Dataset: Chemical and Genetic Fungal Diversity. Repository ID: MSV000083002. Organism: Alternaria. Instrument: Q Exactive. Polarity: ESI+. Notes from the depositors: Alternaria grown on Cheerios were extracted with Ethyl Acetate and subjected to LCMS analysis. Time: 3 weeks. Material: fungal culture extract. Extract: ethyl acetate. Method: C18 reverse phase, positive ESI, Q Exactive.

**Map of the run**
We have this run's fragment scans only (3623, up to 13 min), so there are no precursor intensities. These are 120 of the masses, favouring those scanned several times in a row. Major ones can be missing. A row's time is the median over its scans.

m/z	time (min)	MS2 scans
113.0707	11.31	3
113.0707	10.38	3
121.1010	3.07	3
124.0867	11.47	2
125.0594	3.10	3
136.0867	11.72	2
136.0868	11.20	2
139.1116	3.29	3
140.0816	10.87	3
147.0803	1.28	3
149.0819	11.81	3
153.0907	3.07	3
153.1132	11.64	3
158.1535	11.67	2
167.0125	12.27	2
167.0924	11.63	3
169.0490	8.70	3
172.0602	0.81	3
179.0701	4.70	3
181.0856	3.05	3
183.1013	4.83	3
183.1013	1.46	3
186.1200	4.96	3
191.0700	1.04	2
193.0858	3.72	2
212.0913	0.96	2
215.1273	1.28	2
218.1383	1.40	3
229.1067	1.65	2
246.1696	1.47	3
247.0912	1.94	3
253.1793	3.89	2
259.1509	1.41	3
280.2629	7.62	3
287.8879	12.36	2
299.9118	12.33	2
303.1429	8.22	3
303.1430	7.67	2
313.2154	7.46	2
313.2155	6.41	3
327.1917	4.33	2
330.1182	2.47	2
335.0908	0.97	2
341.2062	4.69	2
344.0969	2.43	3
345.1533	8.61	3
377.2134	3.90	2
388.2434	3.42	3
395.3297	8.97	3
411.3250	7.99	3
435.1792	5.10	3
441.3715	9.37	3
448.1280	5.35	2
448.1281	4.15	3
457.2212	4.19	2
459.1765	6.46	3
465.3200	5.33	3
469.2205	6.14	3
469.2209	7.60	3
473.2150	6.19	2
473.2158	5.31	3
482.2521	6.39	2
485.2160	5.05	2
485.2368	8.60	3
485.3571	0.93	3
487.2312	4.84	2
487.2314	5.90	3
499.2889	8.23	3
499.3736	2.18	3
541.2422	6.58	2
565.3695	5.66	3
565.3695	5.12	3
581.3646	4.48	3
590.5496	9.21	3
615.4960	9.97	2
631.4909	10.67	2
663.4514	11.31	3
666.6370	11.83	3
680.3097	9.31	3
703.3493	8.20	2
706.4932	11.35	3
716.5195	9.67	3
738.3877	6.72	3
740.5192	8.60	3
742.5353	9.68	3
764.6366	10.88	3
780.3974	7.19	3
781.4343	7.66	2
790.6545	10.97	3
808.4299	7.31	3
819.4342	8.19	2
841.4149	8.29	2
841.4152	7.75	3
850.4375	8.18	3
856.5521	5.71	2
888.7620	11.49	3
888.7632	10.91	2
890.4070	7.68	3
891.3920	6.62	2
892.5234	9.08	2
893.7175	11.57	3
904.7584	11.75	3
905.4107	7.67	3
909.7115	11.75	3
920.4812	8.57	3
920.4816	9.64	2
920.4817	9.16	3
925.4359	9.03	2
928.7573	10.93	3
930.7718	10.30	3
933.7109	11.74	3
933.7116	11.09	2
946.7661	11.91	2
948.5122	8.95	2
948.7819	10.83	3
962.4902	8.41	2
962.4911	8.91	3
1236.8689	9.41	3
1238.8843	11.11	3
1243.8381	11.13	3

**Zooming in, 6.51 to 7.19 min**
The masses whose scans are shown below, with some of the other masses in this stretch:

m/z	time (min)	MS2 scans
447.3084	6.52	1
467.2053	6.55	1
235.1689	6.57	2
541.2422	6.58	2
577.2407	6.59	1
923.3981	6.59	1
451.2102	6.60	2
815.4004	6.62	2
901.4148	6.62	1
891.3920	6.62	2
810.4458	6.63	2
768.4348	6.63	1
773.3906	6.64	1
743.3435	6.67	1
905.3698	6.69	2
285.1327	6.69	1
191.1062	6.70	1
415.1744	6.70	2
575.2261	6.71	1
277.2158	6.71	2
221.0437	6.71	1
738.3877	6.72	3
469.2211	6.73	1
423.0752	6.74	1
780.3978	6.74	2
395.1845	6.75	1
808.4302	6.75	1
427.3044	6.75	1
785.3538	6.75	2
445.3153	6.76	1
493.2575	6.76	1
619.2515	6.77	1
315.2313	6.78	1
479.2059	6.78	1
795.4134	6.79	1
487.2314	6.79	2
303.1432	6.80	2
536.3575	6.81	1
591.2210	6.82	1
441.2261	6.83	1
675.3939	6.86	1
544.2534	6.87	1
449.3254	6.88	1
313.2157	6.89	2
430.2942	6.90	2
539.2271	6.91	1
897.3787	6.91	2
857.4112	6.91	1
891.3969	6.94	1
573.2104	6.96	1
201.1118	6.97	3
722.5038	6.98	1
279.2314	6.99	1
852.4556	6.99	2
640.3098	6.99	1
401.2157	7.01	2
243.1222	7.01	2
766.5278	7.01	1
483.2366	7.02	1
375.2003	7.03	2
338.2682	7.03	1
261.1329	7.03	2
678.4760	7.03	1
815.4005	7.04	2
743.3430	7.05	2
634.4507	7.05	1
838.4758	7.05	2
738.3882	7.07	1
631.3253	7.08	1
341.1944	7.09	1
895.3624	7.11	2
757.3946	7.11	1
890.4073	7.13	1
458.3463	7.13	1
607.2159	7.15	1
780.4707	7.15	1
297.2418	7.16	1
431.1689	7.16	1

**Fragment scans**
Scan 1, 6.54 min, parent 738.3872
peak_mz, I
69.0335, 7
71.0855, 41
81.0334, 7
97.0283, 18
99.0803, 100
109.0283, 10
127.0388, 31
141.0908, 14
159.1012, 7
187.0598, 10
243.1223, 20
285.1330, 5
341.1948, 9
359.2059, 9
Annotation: C34H60NO16+; most likely C34H56O16 as [M+NH4]+. No structure assigned. Likely class: Saccharolipids.

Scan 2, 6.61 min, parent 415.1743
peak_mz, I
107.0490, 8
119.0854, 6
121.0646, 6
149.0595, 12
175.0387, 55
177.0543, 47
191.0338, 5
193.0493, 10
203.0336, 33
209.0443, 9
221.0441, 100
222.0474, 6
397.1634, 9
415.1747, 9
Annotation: Composition C23H27O7+; not identified further.

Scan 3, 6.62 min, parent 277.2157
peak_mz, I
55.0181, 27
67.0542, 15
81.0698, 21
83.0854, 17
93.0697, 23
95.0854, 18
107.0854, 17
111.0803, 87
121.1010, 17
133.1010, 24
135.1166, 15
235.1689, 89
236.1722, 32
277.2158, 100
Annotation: Composition C18H29O2+; not identified further.

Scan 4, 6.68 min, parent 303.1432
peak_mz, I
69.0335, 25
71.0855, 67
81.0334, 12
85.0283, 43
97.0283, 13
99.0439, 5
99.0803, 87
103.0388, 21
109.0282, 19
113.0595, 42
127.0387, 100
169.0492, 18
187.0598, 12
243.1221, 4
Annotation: Composition C14H23O7+; not identified further.

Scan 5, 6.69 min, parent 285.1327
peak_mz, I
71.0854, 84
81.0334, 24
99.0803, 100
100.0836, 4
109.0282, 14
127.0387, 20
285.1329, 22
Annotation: Best ion formula, uncertain: C14H21O6+.

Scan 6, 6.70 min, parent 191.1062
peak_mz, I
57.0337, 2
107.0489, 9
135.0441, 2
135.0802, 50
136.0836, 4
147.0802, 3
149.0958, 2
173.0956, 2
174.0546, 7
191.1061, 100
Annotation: Composition C12H15O2+; not identified further.

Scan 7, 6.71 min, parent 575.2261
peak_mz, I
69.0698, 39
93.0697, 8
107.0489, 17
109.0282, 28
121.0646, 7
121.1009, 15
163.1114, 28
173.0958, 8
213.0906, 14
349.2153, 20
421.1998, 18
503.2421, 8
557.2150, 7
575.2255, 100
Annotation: Best ion formula, uncertain: C33H35O9+.

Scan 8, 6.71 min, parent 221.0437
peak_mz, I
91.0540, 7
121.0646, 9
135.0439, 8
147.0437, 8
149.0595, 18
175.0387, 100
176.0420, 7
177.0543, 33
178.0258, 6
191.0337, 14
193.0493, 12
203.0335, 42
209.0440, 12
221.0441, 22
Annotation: Composition C11H9O5+; not identified further.

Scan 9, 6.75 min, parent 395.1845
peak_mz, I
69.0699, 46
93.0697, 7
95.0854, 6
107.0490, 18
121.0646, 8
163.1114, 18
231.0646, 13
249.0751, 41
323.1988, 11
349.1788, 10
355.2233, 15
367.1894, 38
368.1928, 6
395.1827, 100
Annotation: Best ion formula, uncertain: C24H27O5+.

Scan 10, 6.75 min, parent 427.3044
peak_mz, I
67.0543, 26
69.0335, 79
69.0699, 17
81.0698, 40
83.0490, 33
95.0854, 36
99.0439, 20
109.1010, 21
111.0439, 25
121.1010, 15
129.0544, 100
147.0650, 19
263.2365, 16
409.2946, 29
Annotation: C24H43O6+; most likely C24H42O6 as [M+H]+. No structure assigned.
Structure candidates for C24H42O6 [M+H]+, most likely first: CCCCCC=CCC=CCCCCCCCC(=O)OCC(O)C1OCC(O)C1O 0.20 | CCCCCC=CCC=CCCCCCCCC(=O)OC(CO)C1OCC(O)C1O 0.04 | CCCCCCC(O)CC=CCCCCCCCC(=O)OC1COC2C(O)COC12 0.04 | not listed 0.72

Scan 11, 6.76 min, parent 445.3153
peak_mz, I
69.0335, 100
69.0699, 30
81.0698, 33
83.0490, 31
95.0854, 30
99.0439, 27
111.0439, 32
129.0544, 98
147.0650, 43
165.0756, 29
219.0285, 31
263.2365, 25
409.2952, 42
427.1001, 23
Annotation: Losses from the precursor: 2 H2O to 409.2952. Tentatively the lipid FA 18:2 ester of mannitol (C24H44O7, [M+H]+).

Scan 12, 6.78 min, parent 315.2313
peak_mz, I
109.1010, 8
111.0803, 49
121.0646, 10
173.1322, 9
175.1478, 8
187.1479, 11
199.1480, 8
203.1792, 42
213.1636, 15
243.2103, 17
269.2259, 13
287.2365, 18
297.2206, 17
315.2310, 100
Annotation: Composition C21H31O2+; not identified further.

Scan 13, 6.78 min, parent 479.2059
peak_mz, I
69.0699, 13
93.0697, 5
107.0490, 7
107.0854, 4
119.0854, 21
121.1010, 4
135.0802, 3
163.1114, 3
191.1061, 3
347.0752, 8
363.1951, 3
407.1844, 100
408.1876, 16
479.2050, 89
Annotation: [M+H-H2O]+ of C28H32O8; best candidate, uncertain: bisorbibutenolide, CC=CC=CC(=O)C1C(C2(C)OC(=O)C(C)=C2O)C2C(=C(O)C=CC=CC)C(=O)C1(C)C(=O)C2(C)O. This scan alone may not settle the call.
Structure candidates for C28H32O8 [M+H-H2O]+, most likely first: bisorbibutenolide, CC=CC=CC(=O)C1C(C2(C)OC(=O)C(C)=C2O)C2C(=C(O)C=CC=CC)C(=O)C1(C)C(=O)C2(C)O 0.60 | not listed 0.40

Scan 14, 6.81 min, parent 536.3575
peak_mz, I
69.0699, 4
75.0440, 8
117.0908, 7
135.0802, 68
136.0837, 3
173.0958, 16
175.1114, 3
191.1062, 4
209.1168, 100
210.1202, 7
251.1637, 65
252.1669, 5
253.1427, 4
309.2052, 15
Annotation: C30H50NO7+; most likely C30H46O7 as [M+NH4]+. No structure assigned. Likely class: Benzene and substituted derivatives.

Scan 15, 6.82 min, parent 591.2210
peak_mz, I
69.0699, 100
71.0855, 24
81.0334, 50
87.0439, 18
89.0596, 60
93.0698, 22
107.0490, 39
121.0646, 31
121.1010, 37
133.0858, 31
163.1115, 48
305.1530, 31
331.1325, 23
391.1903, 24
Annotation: Low-mass fragments fit 163.1115 C11H15O+, 107.0490 C7H7O+, 89.0596 C4H9O2+, 81.0334 C5H5O+, 69.0699 C5H9+. Possible markers: 89.0596 (polyethylene glycol unit). Ranked ion formulas (unconfirmed): C33H35O10+, score 0.79. The first would be C33H34O10 as [M+H]+.

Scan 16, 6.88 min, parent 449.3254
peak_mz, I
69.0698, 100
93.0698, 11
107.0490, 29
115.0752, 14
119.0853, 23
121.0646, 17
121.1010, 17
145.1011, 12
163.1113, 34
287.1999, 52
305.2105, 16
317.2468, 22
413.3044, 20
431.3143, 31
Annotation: Composition C27H45O5+; not identified further.

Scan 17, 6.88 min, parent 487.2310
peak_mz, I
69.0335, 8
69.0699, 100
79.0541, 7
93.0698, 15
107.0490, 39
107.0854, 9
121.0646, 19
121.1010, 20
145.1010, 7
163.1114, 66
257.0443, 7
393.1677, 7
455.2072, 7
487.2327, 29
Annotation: Best ion formula, uncertain: C27H35O8+.

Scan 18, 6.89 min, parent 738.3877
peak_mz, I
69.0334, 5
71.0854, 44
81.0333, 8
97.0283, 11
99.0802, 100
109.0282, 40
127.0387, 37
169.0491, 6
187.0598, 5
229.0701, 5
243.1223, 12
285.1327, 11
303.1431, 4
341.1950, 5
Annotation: C34H60NO16+; most likely C34H56O16 as [M+NH4]+. No structure assigned.

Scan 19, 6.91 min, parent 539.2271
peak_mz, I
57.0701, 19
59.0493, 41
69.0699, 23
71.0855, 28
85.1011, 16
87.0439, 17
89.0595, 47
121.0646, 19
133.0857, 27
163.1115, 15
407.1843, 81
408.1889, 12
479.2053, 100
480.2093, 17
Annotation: Losses from the precursor: C2H4O2 to 479.2053, C5H8O4 to 407.1843. Low-mass fragments fit 133.0857 C6H13O3+, 89.0595 C4H9O2+, 71.0855 C5H11+, 69.0699 C5H9+, 59.0493 C3H7O+. Possible markers: 133.0857 (polyethylene glycol unit), 89.0595 (polyethylene glycol unit). Ranked ion formulas (unconfirmed): C30H35O9+, score 0.73.

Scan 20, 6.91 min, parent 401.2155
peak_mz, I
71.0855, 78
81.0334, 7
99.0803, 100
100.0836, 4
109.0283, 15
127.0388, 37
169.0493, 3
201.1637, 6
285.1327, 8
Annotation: C20H33O8+; most likely C20H32O8 as [M+H]+. No structure assigned.

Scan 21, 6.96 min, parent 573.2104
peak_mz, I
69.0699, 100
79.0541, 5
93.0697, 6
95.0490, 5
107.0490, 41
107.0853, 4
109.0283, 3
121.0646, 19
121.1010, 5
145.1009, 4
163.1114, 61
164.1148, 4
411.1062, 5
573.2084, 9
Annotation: Low-mass fragments fit 163.1114 C11H15O+, 121.0646 C8H9O+, 107.0490 C7H7O+, 93.0697 C7H9+, 69.0699 C5H9+. Ranked ion formulas (unconfirmed): C33H33O9+, score 0.80.

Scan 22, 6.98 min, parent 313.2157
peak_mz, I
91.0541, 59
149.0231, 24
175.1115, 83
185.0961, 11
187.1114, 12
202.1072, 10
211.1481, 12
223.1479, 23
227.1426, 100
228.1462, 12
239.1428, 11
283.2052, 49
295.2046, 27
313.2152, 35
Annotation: Composition C21H29O2+; not identified further.

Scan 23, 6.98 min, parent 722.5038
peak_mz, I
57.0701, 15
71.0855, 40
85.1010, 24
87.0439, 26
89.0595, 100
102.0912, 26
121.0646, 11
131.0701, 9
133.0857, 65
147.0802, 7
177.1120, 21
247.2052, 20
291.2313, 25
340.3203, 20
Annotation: Composition C37H72NO12+; not identified further. Likely class: Phenol ethers.

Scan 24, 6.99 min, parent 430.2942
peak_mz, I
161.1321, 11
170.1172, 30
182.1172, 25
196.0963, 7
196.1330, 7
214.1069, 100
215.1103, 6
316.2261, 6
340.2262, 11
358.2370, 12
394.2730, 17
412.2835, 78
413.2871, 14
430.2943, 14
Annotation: Level 2: C26H39NO4 | [M+H]+ | CCC(C)c1c(O)c(C(=O)C2C3C(C)CC(C)CC3C=CC2C2(C)OC2C)c(O)n1C

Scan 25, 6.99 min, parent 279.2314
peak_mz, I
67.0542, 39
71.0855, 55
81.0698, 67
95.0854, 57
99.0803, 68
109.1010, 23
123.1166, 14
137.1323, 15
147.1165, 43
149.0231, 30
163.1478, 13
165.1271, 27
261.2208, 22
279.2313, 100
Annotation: Composition C18H31O2+; not identified further.

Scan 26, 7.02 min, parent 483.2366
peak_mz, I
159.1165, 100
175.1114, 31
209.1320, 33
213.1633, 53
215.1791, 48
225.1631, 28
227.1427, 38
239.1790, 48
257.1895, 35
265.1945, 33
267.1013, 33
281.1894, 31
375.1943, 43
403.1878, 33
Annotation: Best ion formula, uncertain: C28H35O7+.

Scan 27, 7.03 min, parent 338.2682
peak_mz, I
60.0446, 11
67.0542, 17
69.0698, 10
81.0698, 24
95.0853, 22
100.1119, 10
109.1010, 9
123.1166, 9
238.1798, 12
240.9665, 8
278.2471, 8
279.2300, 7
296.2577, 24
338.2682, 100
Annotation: Composition C20H36NO3+; not identified further.

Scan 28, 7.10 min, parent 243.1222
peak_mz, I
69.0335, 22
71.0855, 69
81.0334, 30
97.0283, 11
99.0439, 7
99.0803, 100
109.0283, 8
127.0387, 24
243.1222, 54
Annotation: Composition C12H19O5+; not identified further.

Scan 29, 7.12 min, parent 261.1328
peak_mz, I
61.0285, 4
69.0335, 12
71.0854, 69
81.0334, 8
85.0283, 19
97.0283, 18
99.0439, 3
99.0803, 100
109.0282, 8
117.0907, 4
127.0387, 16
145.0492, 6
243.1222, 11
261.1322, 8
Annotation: Composition C12H21O6+; not identified further.

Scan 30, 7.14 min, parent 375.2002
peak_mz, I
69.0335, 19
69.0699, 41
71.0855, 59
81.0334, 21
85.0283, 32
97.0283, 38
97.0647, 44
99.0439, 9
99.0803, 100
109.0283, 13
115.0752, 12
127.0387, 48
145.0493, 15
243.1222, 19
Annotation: Composition C18H31O8+; not identified further. Likely class: Saccharolipids.

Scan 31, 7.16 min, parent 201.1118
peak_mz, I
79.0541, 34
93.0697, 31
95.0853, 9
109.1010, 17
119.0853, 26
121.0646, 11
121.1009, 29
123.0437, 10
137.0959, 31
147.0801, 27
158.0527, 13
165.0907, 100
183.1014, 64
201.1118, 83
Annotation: Composition C10H17O4+; not identified further.

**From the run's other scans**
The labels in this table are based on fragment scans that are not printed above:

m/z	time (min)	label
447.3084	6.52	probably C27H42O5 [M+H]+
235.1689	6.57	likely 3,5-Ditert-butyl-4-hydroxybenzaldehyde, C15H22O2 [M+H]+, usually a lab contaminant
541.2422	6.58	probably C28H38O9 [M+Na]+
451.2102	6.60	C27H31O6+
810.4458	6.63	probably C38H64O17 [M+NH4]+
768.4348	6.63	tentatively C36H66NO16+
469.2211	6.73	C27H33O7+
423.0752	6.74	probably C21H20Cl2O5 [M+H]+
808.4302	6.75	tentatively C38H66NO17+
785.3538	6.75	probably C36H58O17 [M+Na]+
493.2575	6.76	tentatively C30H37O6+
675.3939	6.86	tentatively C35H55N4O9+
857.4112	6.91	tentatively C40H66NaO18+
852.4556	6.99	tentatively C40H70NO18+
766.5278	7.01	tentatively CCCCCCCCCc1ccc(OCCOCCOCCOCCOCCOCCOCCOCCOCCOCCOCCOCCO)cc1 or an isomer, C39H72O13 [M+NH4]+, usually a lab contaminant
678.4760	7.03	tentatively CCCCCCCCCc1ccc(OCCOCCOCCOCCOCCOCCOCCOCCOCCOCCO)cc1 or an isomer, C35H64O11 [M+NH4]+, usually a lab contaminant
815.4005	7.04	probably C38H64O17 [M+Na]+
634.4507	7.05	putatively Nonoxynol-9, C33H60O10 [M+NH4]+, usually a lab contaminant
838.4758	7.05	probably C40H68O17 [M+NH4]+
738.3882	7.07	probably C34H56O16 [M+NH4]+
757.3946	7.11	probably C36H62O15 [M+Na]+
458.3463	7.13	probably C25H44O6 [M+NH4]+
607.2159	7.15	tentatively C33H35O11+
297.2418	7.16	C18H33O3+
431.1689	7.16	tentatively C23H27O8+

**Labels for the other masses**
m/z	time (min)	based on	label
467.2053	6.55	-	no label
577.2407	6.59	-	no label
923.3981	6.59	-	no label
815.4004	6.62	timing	probably [M+Na]+ of the molecule that gives 810.4458 (C38H64O17)
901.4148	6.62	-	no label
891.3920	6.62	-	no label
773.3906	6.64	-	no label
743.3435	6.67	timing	probably [M+Na]+ of the molecule that gives 738.3877 (C34H56O16)
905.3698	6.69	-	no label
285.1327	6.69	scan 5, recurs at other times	tentatively C14H21O6+ (perhaps background, or a peak's tail)
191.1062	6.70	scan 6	C12H15O2+
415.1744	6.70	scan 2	C23H27O7+
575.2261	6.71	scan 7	tentatively C33H35O9+
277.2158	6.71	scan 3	C18H29O2+
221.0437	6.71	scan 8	C11H9O5+
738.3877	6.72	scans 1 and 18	probably C34H56O16 [M+NH4]+
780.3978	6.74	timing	probably [M+NH4]+ of the molecule that gives 785.3538 (C36H58O17)
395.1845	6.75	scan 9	tentatively C24H27O5+
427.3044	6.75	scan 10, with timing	probably [M+H-H2O]+ of the molecule that gives 445.3153 (tentatively FA 18:2 ester of mannitol)
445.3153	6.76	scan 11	tentatively FA 18:2 ester of mannitol, C24H44O7 [M+H]+
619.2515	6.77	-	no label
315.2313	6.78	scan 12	C21H31O2+
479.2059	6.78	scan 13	tentatively bisorbibutenolide, C28H32O8 [M+H-H2O]+
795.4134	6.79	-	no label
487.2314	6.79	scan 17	tentatively C27H35O8+
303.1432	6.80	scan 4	C14H23O7+
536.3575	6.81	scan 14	probably C30H46O7 [M+NH4]+
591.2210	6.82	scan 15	no label
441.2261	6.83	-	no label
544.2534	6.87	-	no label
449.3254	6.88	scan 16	C27H45O5+
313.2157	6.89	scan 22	C21H29O2+
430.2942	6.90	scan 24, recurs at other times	putatively CCC(C)c1c(O)c(C(=O)C2C3C(C)CC(C)CC3C=CC2C2(C)OC2C)c(O)n1C, C26H39NO4 [M+H]+ (perhaps background, or a peak's tail)
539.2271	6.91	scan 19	no label
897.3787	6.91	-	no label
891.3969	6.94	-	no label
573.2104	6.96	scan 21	no label
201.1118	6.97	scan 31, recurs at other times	C10H17O4+ (perhaps background, or a peak's tail)
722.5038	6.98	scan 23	C37H72NO12+, in a PEG-type series, so probably a contaminant
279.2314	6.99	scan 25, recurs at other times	C18H31O2+ (perhaps background, or a peak's tail)
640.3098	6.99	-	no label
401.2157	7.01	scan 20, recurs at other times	probably C20H32O8 [M+H]+ (perhaps background, or a peak's tail)
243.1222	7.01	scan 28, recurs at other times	C12H19O5+ (perhaps background, or a peak's tail)
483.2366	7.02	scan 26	tentatively C28H35O7+
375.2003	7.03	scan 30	C18H31O8+
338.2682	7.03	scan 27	C20H36NO3+
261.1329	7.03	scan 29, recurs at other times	C12H21O6+ (perhaps background, or a peak's tail)
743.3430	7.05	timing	probably [M+Na]+ of the molecule that gives 738.3882 (C34H56O16)
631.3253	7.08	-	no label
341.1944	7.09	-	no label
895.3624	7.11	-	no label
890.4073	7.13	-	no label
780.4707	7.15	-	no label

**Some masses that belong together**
- At 6.63 min, 2 masses probably come from one molecule, C38H64O17: 810.4458 [M+NH4]+ and 815.4004 [M+Na]+.
- At 6.72 min, 2 masses probably come from one molecule, C34H56O16: 738.3877 [M+NH4]+ and 743.3435 [M+Na]+.
- At 6.75 min, 2 masses probably come from one molecule, C36H58O17: 785.3538 [M+Na]+ and 780.3978 [M+NH4]+.
- At 6.76 min, 2 masses probably come from one molecule, tentatively FA 18:2 ester of mannitol (C24H44O7): 445.3153 [M+H]+ and 427.3044 [M+H-H2O]+.
- At 7.07 min, 2 masses probably come from one molecule, C34H56O16: 738.3882 [M+NH4]+ and 743.3430 [M+Na]+.